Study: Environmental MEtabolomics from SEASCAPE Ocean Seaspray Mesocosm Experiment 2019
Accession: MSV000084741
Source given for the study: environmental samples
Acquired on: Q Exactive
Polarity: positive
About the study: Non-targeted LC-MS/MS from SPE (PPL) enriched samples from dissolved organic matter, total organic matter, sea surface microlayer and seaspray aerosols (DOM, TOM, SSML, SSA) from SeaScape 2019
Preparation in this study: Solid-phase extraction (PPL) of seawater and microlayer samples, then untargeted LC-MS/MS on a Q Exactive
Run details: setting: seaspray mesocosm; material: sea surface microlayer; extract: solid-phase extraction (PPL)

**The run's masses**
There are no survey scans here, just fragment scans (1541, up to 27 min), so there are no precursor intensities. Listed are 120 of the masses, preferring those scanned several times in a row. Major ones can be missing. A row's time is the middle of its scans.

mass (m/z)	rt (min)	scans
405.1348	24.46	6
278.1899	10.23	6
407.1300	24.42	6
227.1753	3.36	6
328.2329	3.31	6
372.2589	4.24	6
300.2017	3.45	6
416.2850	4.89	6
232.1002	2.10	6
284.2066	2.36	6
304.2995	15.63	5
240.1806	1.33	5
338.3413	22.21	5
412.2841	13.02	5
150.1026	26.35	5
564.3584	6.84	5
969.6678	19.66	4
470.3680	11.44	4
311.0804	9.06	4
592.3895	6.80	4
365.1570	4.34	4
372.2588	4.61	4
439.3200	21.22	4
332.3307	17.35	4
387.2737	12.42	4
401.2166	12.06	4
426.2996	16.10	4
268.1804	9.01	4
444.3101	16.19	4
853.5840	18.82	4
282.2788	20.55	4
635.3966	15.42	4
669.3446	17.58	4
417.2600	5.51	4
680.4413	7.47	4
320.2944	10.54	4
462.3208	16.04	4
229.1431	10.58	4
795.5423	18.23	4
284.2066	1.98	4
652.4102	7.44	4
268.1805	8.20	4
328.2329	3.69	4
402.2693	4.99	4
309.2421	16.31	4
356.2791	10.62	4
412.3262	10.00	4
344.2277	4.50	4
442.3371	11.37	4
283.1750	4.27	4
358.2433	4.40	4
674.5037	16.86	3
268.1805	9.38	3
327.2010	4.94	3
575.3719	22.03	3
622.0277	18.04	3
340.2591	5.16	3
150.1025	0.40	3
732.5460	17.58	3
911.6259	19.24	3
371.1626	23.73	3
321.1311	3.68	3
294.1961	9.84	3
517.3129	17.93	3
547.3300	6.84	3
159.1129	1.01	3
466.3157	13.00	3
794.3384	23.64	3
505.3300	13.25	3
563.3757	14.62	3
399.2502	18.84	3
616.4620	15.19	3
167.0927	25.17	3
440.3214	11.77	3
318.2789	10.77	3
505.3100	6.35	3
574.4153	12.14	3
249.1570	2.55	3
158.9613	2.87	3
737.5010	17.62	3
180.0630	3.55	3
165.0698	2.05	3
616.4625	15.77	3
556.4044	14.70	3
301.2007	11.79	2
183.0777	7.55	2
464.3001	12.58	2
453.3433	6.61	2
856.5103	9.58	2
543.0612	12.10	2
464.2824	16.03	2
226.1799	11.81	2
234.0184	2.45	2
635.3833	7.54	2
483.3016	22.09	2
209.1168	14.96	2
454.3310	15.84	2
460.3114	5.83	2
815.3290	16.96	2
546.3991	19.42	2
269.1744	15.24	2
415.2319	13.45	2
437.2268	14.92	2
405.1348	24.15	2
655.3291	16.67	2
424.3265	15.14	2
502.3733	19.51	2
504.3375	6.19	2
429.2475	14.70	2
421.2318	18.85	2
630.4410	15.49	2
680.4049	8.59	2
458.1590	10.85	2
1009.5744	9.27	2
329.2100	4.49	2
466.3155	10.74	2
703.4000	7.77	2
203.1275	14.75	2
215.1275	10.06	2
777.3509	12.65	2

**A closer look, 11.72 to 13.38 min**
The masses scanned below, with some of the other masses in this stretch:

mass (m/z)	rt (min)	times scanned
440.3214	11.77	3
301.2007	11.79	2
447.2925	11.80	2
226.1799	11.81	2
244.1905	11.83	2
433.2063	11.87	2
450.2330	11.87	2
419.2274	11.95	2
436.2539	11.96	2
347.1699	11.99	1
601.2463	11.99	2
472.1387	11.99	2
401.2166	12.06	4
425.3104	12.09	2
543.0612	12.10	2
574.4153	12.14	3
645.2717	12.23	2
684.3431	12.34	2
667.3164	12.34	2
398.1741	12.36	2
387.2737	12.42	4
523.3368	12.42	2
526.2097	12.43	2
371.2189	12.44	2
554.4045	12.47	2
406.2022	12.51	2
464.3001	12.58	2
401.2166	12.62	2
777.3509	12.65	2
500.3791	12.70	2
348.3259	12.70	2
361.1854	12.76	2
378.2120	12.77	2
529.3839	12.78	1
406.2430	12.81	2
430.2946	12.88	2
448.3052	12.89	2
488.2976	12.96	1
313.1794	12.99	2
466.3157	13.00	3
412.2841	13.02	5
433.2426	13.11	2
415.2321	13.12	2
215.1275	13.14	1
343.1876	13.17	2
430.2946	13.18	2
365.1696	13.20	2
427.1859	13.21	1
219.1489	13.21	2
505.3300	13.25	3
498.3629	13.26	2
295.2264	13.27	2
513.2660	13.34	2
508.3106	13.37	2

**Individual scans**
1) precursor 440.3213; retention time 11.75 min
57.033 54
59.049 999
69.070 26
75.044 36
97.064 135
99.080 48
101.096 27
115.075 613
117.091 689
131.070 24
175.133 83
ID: C21H46NO8+; most likely C21H42O8 as [M+NH4]+. No structure assigned. (p = 1.00). Likely class: Organooxygen compounds.
Chance of each structure for C21H42O8 [M+NH4]+:
  CC(O)COC(C)COC(C)COC(C)COC(C)COC(C)COCC1CO1 (in silico): 10%
  CC(=O)COC(C)COC(C)COC(C)COC(C)COC(C)COC(C)CO (in silico): 3%
  none of these: 87%
Annotated peaks:
  175.133 C9H19O3+
  117.091 C6H13O2+
  115.075 C6H11O2+
  99.080 C6H11O+
  97.064 C6H9O+
  59.049 C3H7O+
  57.033 C3H5O+

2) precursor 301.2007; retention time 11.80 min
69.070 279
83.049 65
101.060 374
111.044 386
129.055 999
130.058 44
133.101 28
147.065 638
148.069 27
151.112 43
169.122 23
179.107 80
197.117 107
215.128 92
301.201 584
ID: Ion formula C16H29O5+; adduct and structure open. (p = 0.98).
Annotated peaks:
  301.201 precursor
  215.128 C11H19O4+ (loss of C5H10O)
  197.117 C11H17O3+ (loss of C5H12O2)
  151.112 C10H15O+ (loss of C6H14O4)
  147.065 C6H11O4+ (loss of C10H18O)
  129.055 C6H9O3+ (loss of C10H20O2)
  111.044 C6H7O2+ (loss of C10H22O3)
  101.060 C5H9O2+
  83.049 C5H7O+
  69.070 C5H9+

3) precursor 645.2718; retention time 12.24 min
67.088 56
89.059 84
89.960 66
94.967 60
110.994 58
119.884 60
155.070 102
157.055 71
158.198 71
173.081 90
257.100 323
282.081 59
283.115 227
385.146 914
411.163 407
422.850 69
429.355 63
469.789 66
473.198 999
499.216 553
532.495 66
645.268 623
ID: By mass alone: 155.070 C8H11O3+, 89.059 C4H9O2+. No formula scored well. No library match.

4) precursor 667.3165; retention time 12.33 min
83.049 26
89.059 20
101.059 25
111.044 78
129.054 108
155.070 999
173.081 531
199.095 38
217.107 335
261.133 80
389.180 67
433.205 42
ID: C30H51O16+; most likely C30H50O16 as [M+H]+. No structure assigned. (p = 0.95). Likely class: Carboxylic acids and derivatives.
Annotated peaks:
  433.205 C20H33O10+
  389.180 C18H29O9+
  261.133 C12H21O6+
  217.107 C10H17O5+
  173.081 C8H13O4+
  155.070 C8H11O3+
  129.054 C6H9O3+
  111.044 C6H7O2+

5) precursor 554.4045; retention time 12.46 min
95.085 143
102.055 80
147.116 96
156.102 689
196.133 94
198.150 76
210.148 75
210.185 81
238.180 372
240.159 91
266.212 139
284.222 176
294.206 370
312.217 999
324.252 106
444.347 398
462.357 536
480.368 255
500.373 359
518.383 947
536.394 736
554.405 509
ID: Ion formula C31H56NO7+; adduct and structure open. (p = 0.91).
Annotated peaks:
  554.405 precursor
  536.394 C31H54NO6+ (loss of H2O)
  518.383 C31H52NO5+ (loss of 2 H2O)
  500.373 C31H50NO4+ (loss of 3 H2O)
  480.368 C28H50NO5+ (loss of C3H6O2)
  462.357 C28H48NO4+ (loss of C3H8O3)
  444.347 C28H46NO3+
  324.252 C19H34NO3+
  312.217 C17H30NO4+
  294.206 C17H28NO3+
  284.222 C16H30NO3+
  240.159 C13H22NO3+
  238.180 C14H24NO2+
  210.185 C13H24NO+
  210.148 C12H20NO2+
  196.133 C11H18NO2+
  156.102 C8H14NO2+
  147.116 C11H15+
  102.055 C4H8NO2+
  95.085 C7H11+

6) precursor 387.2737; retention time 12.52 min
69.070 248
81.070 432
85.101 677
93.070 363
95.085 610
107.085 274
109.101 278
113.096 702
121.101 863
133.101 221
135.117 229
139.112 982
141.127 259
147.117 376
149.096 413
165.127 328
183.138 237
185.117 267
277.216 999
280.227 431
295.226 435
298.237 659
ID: Ion formula C21H39O6+; adduct and structure open. (p = 0.97).
Annotated peaks:
  295.226 C18H31O3+ (loss of C3H8O3)
  277.216 C18H29O2+
  185.117 C10H17O3+
  183.138 C11H19O2+
  165.127 C11H17O+
  149.096 C10H13O+
  147.117 C11H15+
  141.127 C9H17O+
  139.112 C9H15O+
  135.117 C10H15+
  133.101 C10H13+
  121.101 C9H13+
  113.096 C7H13O+
  109.101 C8H13+
  107.085 C8H11+
  95.085 C7H11+
  93.070 C7H9+
  85.101 C6H13+
  81.070 C6H9+
  69.070 C5H9+

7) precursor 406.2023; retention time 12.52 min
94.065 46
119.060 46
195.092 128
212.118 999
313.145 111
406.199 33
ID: Ion formula C26H24N5+; adduct and structure open. (p = 0.98). Likely class: Benzene and substituted derivatives.
Annotated peaks:
  406.199 precursor
  313.145 C20H17N4+ (loss of C6H7N)
  212.118 C13H14N3+ (loss of C13H10N2)
  195.092 C13H11N2+
  119.060 C7H7N2+
  94.065 C6H8N+

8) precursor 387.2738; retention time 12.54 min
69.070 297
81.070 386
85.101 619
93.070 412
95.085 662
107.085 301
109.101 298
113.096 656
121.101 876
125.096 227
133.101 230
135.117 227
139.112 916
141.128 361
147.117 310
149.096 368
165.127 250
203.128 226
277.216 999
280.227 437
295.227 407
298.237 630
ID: Ion formula C21H39O6+; adduct and structure open. (p = 0.97).
Annotated peaks:
  295.227 C18H31O3+ (loss of C3H8O3)
  277.216 C18H29O2+
  203.128 C10H19O4+ (loss of C11H20O2)
  165.127 C11H17O+
  149.096 C10H13O+
  147.117 C11H15+
  141.128 C9H17O+
  139.112 C9H15O+
  135.117 C10H15+
  133.101 C10H13+
  125.096 C8H13O+
  121.101 C9H13+
  113.096 C7H13O+
  109.101 C8H13+
  107.085 C8H11+
  95.085 C7H11+
  93.070 C7H9+
  85.101 C6H13+
  81.070 C6H9+
  69.070 C5H9+

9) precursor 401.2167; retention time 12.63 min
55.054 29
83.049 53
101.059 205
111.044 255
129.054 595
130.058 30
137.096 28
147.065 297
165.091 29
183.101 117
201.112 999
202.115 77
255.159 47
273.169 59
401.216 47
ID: Ion formula C20H33O8+; adduct and structure open. (p = 1.00). Likely class: Carboxylic acids and derivatives.
Annotated peaks:
  401.216 precursor
  273.169 C14H25O5+ (loss of C6H8O3)
  255.159 C14H23O4+ (loss of C6H10O4)
  201.112 C10H17O4+
  183.101 C10H15O3+
  147.065 C6H11O4+
  129.054 C6H9O3+
  111.044 C6H7O2+
  101.059 C5H9O2+
  83.049 C5H7O+

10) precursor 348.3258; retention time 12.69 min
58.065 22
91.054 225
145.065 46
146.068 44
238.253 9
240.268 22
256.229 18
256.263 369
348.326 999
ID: Ion formula C23H42NO+; adduct and structure open. (p = 1.00). Likely class: Benzene and substituted derivatives.
Annotated peaks:
  348.326 precursor
  256.263 C16H34NO+ (loss of C7H8)
  240.268 C16H34N+ (loss of C7H8O)
  91.054 C7H7+
  58.065 C3H8N+

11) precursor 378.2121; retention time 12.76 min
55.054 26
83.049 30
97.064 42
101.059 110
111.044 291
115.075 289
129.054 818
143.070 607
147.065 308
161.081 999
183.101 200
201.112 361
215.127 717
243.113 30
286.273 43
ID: C17H32NO8+; most likely C17H28O8 as [M+NH4]+. No structure assigned. (p = 1.00).
Chance of each structure for C17H28O8 [M+NH4]+:
  COC(=O)CCCCC(=O)OCCCCOC(=O)CCCCC(=O)O (in silico): 7%
  O=C(O)CCCCCC(=O)OCCCCOC(=O)CCCCC(=O)O (in silico): 4%
  none of these: 89%
Annotated peaks:
  215.127 C11H19O4+ (loss of C6H13NO4)
  201.112 C10H17O4+ (loss of C7H15NO4)
  183.101 C10H15O3+ (loss of C7H17NO5)
  161.081 C7H13O4+
  147.065 C6H11O4+
  143.070 C7H11O3+
  129.054 C6H9O3+
  115.075 C6H11O2+
  111.044 C6H7O2+
  101.059 C5H9O2+
  97.064 C6H9O+

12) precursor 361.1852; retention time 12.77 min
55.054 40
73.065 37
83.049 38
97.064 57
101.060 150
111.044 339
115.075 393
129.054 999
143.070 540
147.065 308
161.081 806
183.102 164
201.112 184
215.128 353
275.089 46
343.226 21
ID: Appears at about the same time as scan 11, and together they fit one molecule, C17H28O8, as [M+NH4]+ there and [M+H]+ here. That would make the ion C17H29O8+.
Annotated peaks:
  215.128 C11H19O4+ (loss of C6H10O4)
  201.112 C10H17O4+ (loss of C7H12O4)
  183.102 C10H15O3+ (loss of C7H14O5)
  161.081 C7H13O4+
  147.065 C6H11O4+
  143.070 C7H11O3+
  129.054 C6H9O3+
  115.075 C6H11O2+
  111.044 C6H7O2+
  101.060 C5H9O2+
  97.064 C6H9O+
  55.054 C4H7+

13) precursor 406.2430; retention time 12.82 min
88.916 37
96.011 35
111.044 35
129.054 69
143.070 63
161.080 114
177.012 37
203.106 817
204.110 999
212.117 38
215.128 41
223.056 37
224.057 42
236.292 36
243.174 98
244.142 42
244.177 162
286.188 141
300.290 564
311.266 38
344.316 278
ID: By mass alone: 161.080 C7H13O4+, 143.070 C7H11O3+, 129.054 C6H9O3+. No formula scored well. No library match.

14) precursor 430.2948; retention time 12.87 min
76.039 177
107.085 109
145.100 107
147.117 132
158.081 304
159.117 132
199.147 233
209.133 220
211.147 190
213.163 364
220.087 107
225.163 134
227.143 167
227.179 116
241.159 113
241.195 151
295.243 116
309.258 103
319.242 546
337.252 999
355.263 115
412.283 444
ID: [M+H-2H2O]+ of C26H43NO6: glycocholic acid, CC(CCC(=O)NCC(=O)O)C1CCC2C3C(O)CC4CC(O)CCC4(C)C3CC(O)C12C, or an isomer much like it. (p = 0.96). Likely class: Steroids and steroid derivatives.
Chance of each structure for C26H43NO6 [M+H-2H2O]+:
  glycocholic acid, CC(CCC(=O)NCC(=O)O)C1CCC2C3C(O)CC4CC(O)CCC4(C)C3CC(O)C12C: 42%
  none of these: 58%
Annotated peaks:
  355.263 C24H35O2+ (loss of C2H5NO2)
  337.252 C24H33O+ (loss of C2H7NO3)
  319.242 C24H31+
  309.258 C23H33+ (loss of C3H7NO4)
  241.195 C18H25+ (loss of C8H15NO4)
  241.159 C17H21O+ (loss of C9H19NO3)
  227.179 C17H23+
  227.143 C16H19O+
  225.163 C17H21+
  220.087 C16H12O+•
  213.163 C16H21+
  211.147 C16H19+
  209.133 C16H17+
  199.147 C15H19+
  159.117 C12H15+
  158.081 C7H12NO3+
  147.117 C11H15+
  145.100 C11H13+
  107.085 C8H11+
  76.039 C2H6NO2+

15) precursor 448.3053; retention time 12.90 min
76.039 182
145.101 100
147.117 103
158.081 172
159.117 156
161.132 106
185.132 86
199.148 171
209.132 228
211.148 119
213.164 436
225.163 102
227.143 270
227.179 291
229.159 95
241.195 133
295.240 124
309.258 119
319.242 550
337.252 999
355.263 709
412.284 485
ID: Elutes with scan 14, and the two masses fit one molecule, C26H43NO6, as [M+H-2H2O]+ there and [M+H-H2O]+ here. C26H43NO6, seen as [M+H-H2O]+. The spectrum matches glycocholic acid, CC(CCC(=O)NCC(=O)O)C1CCC2C3C(O)CC4CC(O)CCC4(C)C3CC(O)C12C (MSI level 2). Class: Steroids and steroid derivatives.
Annotated peaks:
  412.284 C26H38NO3+ (loss of 2 H2O)
  355.263 C24H35O2+ (loss of C2H7NO3)
  337.252 C24H33O+
  319.242 C24H31+
  241.195 C18H25+
  229.159 C16H21O+
  227.179 C17H23+
  227.143 C16H19O+
  225.163 C17H21+
  213.164 C16H21+
  211.148 C16H19+
  209.132 C16H17+
  199.148 C15H19+
  185.132 C14H17+
  161.132 C12H17+
  159.117 C12H15+
  158.081 C7H12NO3+ from *C(C)CCC(=O)NCC(=O)O
  147.117 C11H15+
  145.101 C11H13+
  76.039 C2H6NO2+

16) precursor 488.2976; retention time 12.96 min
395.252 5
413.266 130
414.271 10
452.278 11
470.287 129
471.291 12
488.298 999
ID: Likely glycocholic acid, CC(CCC(=O)NCC(=O)O)C1CCC2C3C(O)CC4CC(O)CCC4(C)C3CC(O)C12C or a close isomer (C26H43NO6, [M+Na]+). (p = 0.81). Likely class: Steroids and steroid derivatives.
Chance of each structure for C26H43NO6 [M+Na]+:
  glycocholic acid, CC(CCC(=O)NCC(=O)O)C1CCC2C3C(O)CC4CC(O)CCC4(C)C3CC(O)C12C: 39%
  CC(CCC(=O)NCC(=O)O)C1CCC2C3CC(O)C4CC(O)CCC4(C)C3CC(O)C12C: 11%
  CC(CCC(=O)NCC(=O)O)C1CCC2C3(O)CCC4CC(O)CCC4(C)C3CC(O)C12C: 5%
  none of these: 45%
Annotated peaks:
  488.298 precursor
  470.287 C26H41NNaO5+ (loss of H2O)
  413.266 C24H38NaO4+ (loss of C2H5NO2)

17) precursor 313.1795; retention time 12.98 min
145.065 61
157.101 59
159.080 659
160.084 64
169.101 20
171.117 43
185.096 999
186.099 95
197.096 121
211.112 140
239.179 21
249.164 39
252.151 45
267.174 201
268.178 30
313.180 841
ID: Ion formula C20H25O3+; adduct and structure open. (p = 1.00).
Annotated peaks:
  313.180 precursor
  267.174 C19H23O+ (loss of CH2O2)
  211.112 C15H15O+ (loss of C5H10O2)
  197.096 C14H13O+ (loss of C6H12O2)
  185.096 C13H13O+ (loss of C7H12O2)
  171.117 C13H15+ (loss of C7H10O3)
  159.080 C11H11O+ (loss of C9H14O2)
  157.101 C12H13+ (loss of C8H12O3)
  145.065 C10H9O+ (loss of C10H16O2)

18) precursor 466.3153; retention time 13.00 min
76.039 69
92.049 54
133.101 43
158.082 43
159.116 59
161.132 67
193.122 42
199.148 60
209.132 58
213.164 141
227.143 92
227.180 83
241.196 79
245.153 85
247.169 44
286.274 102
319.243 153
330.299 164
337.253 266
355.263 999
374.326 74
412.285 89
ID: Elutes with scan 16, and the two masses fit one molecule, C26H43NO6, as [M+Na]+ there and [M+H]+ here. Going by this scan only: C26H43NO6, [M+H]+: CC(CCC(=O)O)C1CCC2C3C(O)CC4CC(NCC(=O)O)CCC4(C)C3CC(O)C12C or an isomer (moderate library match).
Annotated peaks:
  355.263 C24H35O2+
  337.253 C24H33O+
  247.169 C16H23O2+
  245.153 C16H21O2+
  241.196 C18H25+
  227.180 C17H23+
  227.143 C16H19O+
  213.164 C16H21+
  209.132 C16H17+
  199.148 C15H19+
  161.132 C12H17+
  159.116 C12H15+
  133.101 C10H13+
  76.039 C2H6NO2+

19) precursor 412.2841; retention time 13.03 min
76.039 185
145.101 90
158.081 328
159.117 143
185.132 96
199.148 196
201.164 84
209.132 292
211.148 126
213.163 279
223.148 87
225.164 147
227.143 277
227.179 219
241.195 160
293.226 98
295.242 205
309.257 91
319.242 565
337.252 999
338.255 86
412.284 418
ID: Ion formula C26H38NO3+; adduct and structure open. (p = 0.99). Likely class: Steroids and steroid derivatives.
Annotated peaks:
  412.284 precursor
  337.252 C24H33O+ (loss of C2H5NO2)
  319.242 C24H31+ (loss of C2H7NO3)
  309.257 C23H33+ (loss of C3H5NO3)
  295.242 C22H31+ (loss of C4H7NO3)
  293.226 C22H29+ (loss of C4H9NO3)
  241.195 C18H25+ (loss of C8H13NO3)
  227.179 C17H23+ (loss of C9H15NO3)
  227.143 C16H19O+ (loss of C10H19NO2)
  225.164 C17H21+ (loss of C9H17NO3)
  223.148 C17H19+ (loss of C9H19NO3)
  213.163 C16H21+ (loss of C10H17NO3)
  211.148 C16H19+
  209.132 C16H17+
  201.164 C15H21+
  199.148 C15H19+
  185.132 C14H17+
  159.117 C12H15+
  158.081 C7H12NO3+
  145.101 C11H13+
  76.039 C2H6NO2+

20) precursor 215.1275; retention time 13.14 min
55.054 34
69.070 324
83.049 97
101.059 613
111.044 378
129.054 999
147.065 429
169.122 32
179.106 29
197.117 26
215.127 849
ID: Ion formula C11H19O4+; adduct and structure open. (p = 1.00).
Annotated peaks:
  215.127 precursor
  147.065 C6H11O4+ (loss of C5H8)
  129.054 C6H9O3+ (loss of C5H10O)
  111.044 C6H7O2+ (loss of C5H12O2)
  101.059 C5H9O2+ (loss of C6H10O2)
  83.049 C5H7O+ (loss of C6H12O3)
  69.070 C5H9+ (loss of C6H10O4)

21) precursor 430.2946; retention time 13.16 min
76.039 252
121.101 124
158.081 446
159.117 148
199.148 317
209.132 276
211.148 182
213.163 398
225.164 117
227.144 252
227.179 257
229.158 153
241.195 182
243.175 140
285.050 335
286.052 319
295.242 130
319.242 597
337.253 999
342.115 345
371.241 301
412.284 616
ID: Ion formula C26H40NO4+; adduct and structure open. (p = 1.00). Likely class: Steroids and steroid derivatives.
Annotated peaks:
  412.284 C26H38NO3+ (loss of H2O)
  337.253 C24H33O+ (loss of C2H7NO3)
  319.242 C24H31+
  295.242 C22H31+ (loss of C4H9NO4)
  243.175 C17H23O+ (loss of C9H17NO3)
  241.195 C18H25+ (loss of C8H15NO4)
  229.158 C16H21O+
  227.179 C17H23+
  225.164 C17H21+
  213.163 C16H21+
  211.148 C16H19+
  209.132 C16H17+
  199.148 C15H19+
  159.117 C12H15+
  158.081 C7H12NO3+
  121.101 C9H13+
  76.039 C2H6NO2+

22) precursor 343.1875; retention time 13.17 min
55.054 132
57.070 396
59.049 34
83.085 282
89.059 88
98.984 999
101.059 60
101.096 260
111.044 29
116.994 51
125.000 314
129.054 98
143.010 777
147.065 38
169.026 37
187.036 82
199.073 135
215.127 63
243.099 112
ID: C14H32O7P+; most likely C14H31O7P as [M+H]+. No structure assigned. (p = 0.97).
Annotated peaks:
  243.099 C8H20O6P+ (loss of C6H12O)
  215.127 C11H19O4+
  199.073 C6H16O5P+ (loss of C8H16O2)
  187.036 C4H12O6P+ (loss of C10H20O)
  143.010 C2H8O5P+
  129.054 C6H9O3+
  125.000 C2H6O4P+
  101.096 C6H13O+
  101.059 C5H9O2+
  98.984 H4O4P+
  89.059 C4H9O2+
  83.085 C6H11+
  57.070 C4H9+
  55.054 C4H7+

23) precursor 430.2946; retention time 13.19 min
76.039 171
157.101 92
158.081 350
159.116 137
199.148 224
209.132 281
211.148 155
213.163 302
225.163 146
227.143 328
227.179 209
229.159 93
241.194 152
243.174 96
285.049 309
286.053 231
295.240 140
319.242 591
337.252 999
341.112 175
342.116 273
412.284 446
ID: Ion formula C26H40NO4+; adduct and structure open. (p = 1.00). Likely class: Steroids and steroid derivatives.
Annotated peaks:
  412.284 C26H38NO3+ (loss of H2O)
  337.252 C24H33O+ (loss of C2H7NO3)
  319.242 C24H31+
  243.174 C17H23O+ (loss of C9H17NO3)
  241.194 C18H25+ (loss of C8H15NO4)
  229.159 C16H21O+
  227.179 C17H23+
  227.143 C16H19O+
  225.163 C17H21+
  213.163 C16H21+
  211.148 C16H19+
  209.132 C16H17+
  199.148 C15H19+
  159.116 C12H15+
  158.081 C7H12NO3+
  157.101 C12H13+
  76.039 C2H6NO2+

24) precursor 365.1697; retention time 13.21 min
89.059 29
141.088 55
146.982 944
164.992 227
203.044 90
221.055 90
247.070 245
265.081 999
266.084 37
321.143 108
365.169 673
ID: Elutes with scan 22, and together they fit one molecule, C14H31O7P, as [M+H]+ there and [M+Na]+ here. Likely bis(2-butoxyethyl) 2-hydroxyethyl phosphate, CCCCOCCOP(=O)(OCCO)OCCOCCCC (C14H31O7P, [M+Na]+). (p = 0.74). Likely class: Organic phosphoric acids and derivatives.
Chance of each structure for C14H31O7P [M+Na]+:
  bis(2-butoxyethyl) 2-hydroxyethyl phosphate, CCCCOCCOP(=O)(OCCO)OCCOCCCC: 74%
  none of these: 26%
Annotated peaks:
  365.169 precursor
  321.143 C12H27NaO6P+ (loss of C2H4O)
  265.081 C8H19NaO6P+ (loss of C6H12O)
  247.070 C8H17NaO5P+ (loss of C6H14O2)
  221.055 C6H15NaO5P+ (loss of C8H16O2)
  203.044 C6H13NaO4P+ (loss of C8H18O3)
  164.992 C2H7NaO5P+
  146.982 C2H5NaO4P+
  141.088 C6H14NaO2+

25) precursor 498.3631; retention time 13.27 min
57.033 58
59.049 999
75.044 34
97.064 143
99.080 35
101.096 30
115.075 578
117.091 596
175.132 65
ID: C24H52NO9+; most likely C24H48O9 as [M+NH4]+. No structure assigned. (p = 0.88). Likely class: Organooxygen compounds.
Annotated peaks:
  175.132 C9H19O3+
  117.091 C6H13O2+
  115.075 C6H11O2+
  97.064 C6H9O+
  59.049 C3H7O+
  57.033 C3H5O+

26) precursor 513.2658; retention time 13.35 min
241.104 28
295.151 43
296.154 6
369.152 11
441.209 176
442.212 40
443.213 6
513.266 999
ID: C24H42NaO10+; most likely C24H42O10 as [M+Na]+. No structure assigned. (p = 0.98).
Chance of each structure for C24H42O10 [M+Na]+:
  O=C(CCCCC(=O)OCCCCOC(=O)CCCCC(=O)OCCCCO)OCCCCO: 14%
  none of these: 86%
Annotated peaks:
  513.266 precursor
  441.209 C20H34NaO9+ (loss of C4H8O)
  369.152 C16H26NaO8+ (loss of C8H16O2)
  295.151 C14H24NaO5+
  241.104 C10H18NaO5+

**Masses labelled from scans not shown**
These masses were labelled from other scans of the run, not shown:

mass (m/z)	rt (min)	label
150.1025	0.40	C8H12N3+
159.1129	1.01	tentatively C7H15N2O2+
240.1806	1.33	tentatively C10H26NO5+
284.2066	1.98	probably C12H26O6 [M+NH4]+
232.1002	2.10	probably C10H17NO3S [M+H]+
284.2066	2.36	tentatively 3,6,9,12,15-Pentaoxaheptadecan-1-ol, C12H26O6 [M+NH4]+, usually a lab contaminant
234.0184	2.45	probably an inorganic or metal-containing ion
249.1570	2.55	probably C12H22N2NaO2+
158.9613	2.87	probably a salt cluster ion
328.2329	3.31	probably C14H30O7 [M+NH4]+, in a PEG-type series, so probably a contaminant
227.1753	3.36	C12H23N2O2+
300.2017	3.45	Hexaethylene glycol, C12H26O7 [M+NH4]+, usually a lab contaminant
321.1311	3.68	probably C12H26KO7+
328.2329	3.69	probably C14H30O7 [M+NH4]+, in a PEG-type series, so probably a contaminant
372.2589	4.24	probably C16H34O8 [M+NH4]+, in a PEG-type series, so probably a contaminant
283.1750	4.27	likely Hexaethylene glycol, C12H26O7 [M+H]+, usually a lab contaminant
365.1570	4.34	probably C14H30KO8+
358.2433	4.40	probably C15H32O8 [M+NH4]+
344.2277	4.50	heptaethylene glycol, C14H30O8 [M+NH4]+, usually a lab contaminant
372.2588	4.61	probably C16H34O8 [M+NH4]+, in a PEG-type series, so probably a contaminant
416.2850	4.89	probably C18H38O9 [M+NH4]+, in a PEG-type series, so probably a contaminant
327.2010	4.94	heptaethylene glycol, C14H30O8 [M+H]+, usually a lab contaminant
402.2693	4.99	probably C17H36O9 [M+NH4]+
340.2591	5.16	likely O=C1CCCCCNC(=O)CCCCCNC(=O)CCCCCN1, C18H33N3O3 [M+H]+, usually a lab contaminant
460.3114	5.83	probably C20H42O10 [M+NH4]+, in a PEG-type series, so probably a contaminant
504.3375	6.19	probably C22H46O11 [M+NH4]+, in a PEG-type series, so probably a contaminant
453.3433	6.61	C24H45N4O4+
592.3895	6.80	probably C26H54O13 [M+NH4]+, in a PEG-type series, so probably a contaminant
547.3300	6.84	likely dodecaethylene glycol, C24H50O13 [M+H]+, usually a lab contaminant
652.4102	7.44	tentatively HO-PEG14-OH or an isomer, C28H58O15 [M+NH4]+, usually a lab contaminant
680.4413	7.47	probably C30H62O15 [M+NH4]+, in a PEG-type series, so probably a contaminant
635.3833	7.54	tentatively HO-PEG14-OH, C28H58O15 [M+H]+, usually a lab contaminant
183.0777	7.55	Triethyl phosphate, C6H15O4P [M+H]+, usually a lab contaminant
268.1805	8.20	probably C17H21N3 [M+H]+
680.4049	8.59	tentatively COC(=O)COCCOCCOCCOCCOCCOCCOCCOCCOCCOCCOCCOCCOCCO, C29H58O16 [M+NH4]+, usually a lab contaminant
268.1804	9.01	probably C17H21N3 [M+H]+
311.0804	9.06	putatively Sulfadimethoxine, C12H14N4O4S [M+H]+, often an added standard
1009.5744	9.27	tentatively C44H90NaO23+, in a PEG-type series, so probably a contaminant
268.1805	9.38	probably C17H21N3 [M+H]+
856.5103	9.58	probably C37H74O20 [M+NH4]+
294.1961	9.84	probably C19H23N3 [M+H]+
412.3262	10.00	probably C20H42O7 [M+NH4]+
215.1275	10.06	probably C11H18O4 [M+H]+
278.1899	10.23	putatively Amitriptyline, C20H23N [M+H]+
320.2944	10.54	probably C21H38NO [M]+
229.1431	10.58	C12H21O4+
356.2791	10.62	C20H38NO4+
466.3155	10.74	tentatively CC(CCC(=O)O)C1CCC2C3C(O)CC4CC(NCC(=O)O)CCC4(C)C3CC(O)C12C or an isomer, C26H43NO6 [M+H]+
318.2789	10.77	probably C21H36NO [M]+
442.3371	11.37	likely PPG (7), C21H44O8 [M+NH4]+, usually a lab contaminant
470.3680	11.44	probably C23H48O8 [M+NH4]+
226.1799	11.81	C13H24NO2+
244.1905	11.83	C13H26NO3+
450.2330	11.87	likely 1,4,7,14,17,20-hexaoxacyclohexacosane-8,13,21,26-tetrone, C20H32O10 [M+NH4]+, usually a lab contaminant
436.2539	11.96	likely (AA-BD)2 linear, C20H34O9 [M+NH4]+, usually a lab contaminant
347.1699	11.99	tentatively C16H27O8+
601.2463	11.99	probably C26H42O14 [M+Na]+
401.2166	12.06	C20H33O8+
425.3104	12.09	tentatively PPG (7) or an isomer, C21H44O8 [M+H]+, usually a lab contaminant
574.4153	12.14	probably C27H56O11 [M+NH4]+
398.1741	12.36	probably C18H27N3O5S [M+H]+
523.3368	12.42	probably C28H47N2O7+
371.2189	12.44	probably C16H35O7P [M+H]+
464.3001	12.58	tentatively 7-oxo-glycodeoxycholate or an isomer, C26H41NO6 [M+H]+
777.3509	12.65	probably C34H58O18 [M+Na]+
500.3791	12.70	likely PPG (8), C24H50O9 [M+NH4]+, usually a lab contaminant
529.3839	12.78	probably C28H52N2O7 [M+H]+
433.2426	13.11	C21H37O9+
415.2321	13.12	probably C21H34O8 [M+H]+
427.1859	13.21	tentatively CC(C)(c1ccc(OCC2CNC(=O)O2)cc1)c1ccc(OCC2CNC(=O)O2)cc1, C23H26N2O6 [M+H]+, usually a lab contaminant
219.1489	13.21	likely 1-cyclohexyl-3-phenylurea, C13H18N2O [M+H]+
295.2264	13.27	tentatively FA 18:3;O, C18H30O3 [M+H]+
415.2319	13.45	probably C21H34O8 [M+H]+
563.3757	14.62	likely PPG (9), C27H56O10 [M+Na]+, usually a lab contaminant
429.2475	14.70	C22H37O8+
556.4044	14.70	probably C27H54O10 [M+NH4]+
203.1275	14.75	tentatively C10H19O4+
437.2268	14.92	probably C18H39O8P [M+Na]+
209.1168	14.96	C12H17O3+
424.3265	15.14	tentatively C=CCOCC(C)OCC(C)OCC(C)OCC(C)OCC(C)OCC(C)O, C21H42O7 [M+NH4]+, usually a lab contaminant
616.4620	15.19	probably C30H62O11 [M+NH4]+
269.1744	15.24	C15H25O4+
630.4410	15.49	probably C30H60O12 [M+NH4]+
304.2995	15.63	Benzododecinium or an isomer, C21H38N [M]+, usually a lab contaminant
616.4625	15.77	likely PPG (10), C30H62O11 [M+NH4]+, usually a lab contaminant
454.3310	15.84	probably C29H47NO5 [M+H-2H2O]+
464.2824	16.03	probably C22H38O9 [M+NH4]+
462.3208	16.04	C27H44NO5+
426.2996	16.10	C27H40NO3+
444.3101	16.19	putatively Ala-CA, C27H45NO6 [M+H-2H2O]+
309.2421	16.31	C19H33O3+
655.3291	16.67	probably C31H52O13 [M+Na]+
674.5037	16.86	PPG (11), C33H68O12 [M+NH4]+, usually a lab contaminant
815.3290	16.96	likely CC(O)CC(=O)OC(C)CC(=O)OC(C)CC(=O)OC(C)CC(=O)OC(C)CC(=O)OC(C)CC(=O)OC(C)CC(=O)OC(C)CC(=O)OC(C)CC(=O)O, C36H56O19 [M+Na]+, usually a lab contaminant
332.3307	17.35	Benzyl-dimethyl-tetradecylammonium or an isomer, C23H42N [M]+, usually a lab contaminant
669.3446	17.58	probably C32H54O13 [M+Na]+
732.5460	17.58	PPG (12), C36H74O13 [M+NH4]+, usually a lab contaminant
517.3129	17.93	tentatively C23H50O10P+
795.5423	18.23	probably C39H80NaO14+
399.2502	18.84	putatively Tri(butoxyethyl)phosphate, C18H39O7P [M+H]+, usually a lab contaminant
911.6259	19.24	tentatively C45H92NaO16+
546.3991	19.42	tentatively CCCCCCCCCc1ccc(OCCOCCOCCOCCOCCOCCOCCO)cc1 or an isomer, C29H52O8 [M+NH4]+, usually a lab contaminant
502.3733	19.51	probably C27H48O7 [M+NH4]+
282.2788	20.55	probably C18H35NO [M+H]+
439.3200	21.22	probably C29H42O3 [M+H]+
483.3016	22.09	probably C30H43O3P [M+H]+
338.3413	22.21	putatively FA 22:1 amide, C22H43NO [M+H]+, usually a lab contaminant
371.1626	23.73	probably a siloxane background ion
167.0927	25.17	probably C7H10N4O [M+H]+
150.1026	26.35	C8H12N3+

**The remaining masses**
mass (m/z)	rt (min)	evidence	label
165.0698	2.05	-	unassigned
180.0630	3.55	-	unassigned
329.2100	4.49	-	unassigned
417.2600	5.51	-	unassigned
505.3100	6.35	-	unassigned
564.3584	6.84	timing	probably [M+NH4]+ of the molecule that gives 547.3300 (likely dodecaethylene glycol), usually a lab contaminant
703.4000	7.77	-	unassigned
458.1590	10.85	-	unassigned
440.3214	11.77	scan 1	probably C21H42O8 [M+NH4]+
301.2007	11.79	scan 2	C16H29O5+
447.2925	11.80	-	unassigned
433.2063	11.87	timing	probably [M+H]+ of the molecule that gives 450.2330 (C20H32O10), usually a lab contaminant
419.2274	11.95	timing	probably [M+H]+ of the molecule that gives 436.2539 (likely (AA-BD)2 linear), usually a lab contaminant
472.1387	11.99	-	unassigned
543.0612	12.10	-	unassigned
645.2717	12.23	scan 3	unassigned
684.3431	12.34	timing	probably [M+NH4]+ of the molecule that gives 667.3164 (C30H50O16)
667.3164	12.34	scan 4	probably C30H50O16 [M+H]+
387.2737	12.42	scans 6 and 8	C21H39O6+
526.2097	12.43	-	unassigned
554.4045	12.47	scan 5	C31H56NO7+
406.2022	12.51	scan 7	C26H24N5+
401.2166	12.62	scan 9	C20H33O8+
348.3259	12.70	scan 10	C23H42NO+
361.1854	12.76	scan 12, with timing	probably [M+H]+ of the molecule that gives 378.2120 (C17H28O8)
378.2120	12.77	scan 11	probably C17H28O8 [M+NH4]+
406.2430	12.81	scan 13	unassigned
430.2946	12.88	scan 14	glycocholic acid or an isomer, C26H43NO6 [M+H-2H2O]+
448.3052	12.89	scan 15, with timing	probably [M+H-H2O]+ of the molecule that gives 430.2946 (glycocholic acid or an isomer)
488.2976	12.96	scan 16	likely glycocholic acid or an isomer, C26H43NO6 [M+Na]+
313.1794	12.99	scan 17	C20H25O3+
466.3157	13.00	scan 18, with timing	tentatively CC(CCC(=O)O)C1CCC2C3C(O)CC4CC(NCC(=O)O)CCC4(C)C3CC(O)C12C or an isomer, C26H43NO6 [M+H]+, though it may just be [M+H]+ of the molecule that gives 488.2976 (likely glycocholic acid or an isomer)
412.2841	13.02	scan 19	C26H38NO3+
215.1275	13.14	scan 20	C11H19O4+
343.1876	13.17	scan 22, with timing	probably [M+H]+ of the molecule that gives 365.1696 (likely bis(2-butoxyethyl) 2-hydroxyethyl phosphate), usually a lab contaminant
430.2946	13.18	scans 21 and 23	C26H40NO4+
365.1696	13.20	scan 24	likely bis(2-butoxyethyl) 2-hydroxyethyl phosphate, C14H31O7P [M+Na]+, usually a lab contaminant
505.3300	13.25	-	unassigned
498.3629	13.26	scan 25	probably C24H48O9 [M+NH4]+
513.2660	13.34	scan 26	probably C24H42O10 [M+Na]+
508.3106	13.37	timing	probably [M+NH4]+ of the molecule that gives 513.2660 (C24H42O10)
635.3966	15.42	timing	probably [M+Na]+ of the molecule that gives 630.4410 (C30H60O12)
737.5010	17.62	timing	probably [M+Na]+ of the molecule that gives 732.5460 (PPG (12)), usually a lab contaminant
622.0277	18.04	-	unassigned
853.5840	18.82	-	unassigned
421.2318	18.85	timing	probably [M+Na]+ of the molecule that gives 399.2502 (putatively Tri(butoxyethyl)phosphate), usually a lab contaminant
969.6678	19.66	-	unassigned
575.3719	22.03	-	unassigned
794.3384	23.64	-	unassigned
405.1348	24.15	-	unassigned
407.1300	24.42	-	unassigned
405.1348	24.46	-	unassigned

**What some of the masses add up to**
- At 6.84 min, 2 masses probably come from one molecule, likely dodecaethylene glycol (C24H50O13), usually a lab contaminant: 547.3300 [M+H]+ and 564.3584 [M+NH4]+.
- At 11.87 min, 2 masses probably come from one molecule, likely 1,4,7,14,17,20-hexaoxacyclohexacosane-8,13,21,26-tetrone (C20H32O10), usually a lab contaminant: 450.2330 [M+NH4]+ and 433.2063 [M+H]+.
- At 11.96 min, 2 masses probably come from one molecule, likely (AA-BD)2 linear (C20H34O9), usually a lab contaminant: 436.2539 [M+NH4]+ and 419.2274 [M+H]+.
- At 12.34 min, 2 masses probably come from one molecule, C30H50O16: 667.3164 [M+H]+ and 684.3431 [M+NH4]+.
- At 12.77 min, 2 masses probably come from one molecule, C17H28O8: 378.2120 [M+NH4]+ and 361.1854 [M+H]+.
- At 12.88 min, 2 masses probably come from one molecule, glycocholic acid or an isomer (C26H43NO6): 430.2946 [M+H-2H2O]+ and 448.3052 [M+H-H2O]+.
- At 13.20 min, 2 masses probably come from one molecule, likely bis(2-butoxyethyl) 2-hydroxyethyl phosphate (C14H31O7P), usually a lab contaminant: 365.1696 [M+Na]+ and 343.1876 [M+H]+.
- At 13.34 min, 2 masses probably come from one molecule, C24H42O10: 513.2660 [M+Na]+ and 508.3106 [M+NH4]+.
- At 15.49 min, 2 masses probably come from one molecule, C30H60O12: 630.4410 [M+NH4]+ and 635.3966 [M+Na]+.
- At 17.58 min, 2 masses probably come from one molecule, PPG (12) (C36H74O13), usually a lab contaminant: 732.5460 [M+NH4]+ and 737.5010 [M+Na]+.
- At 18.84 min, 2 masses probably come from one molecule, putatively Tri(butoxyethyl)phosphate (C18H39O7P), usually a lab contaminant: 399.2502 [M+H]+ and 421.2318 [M+Na]+.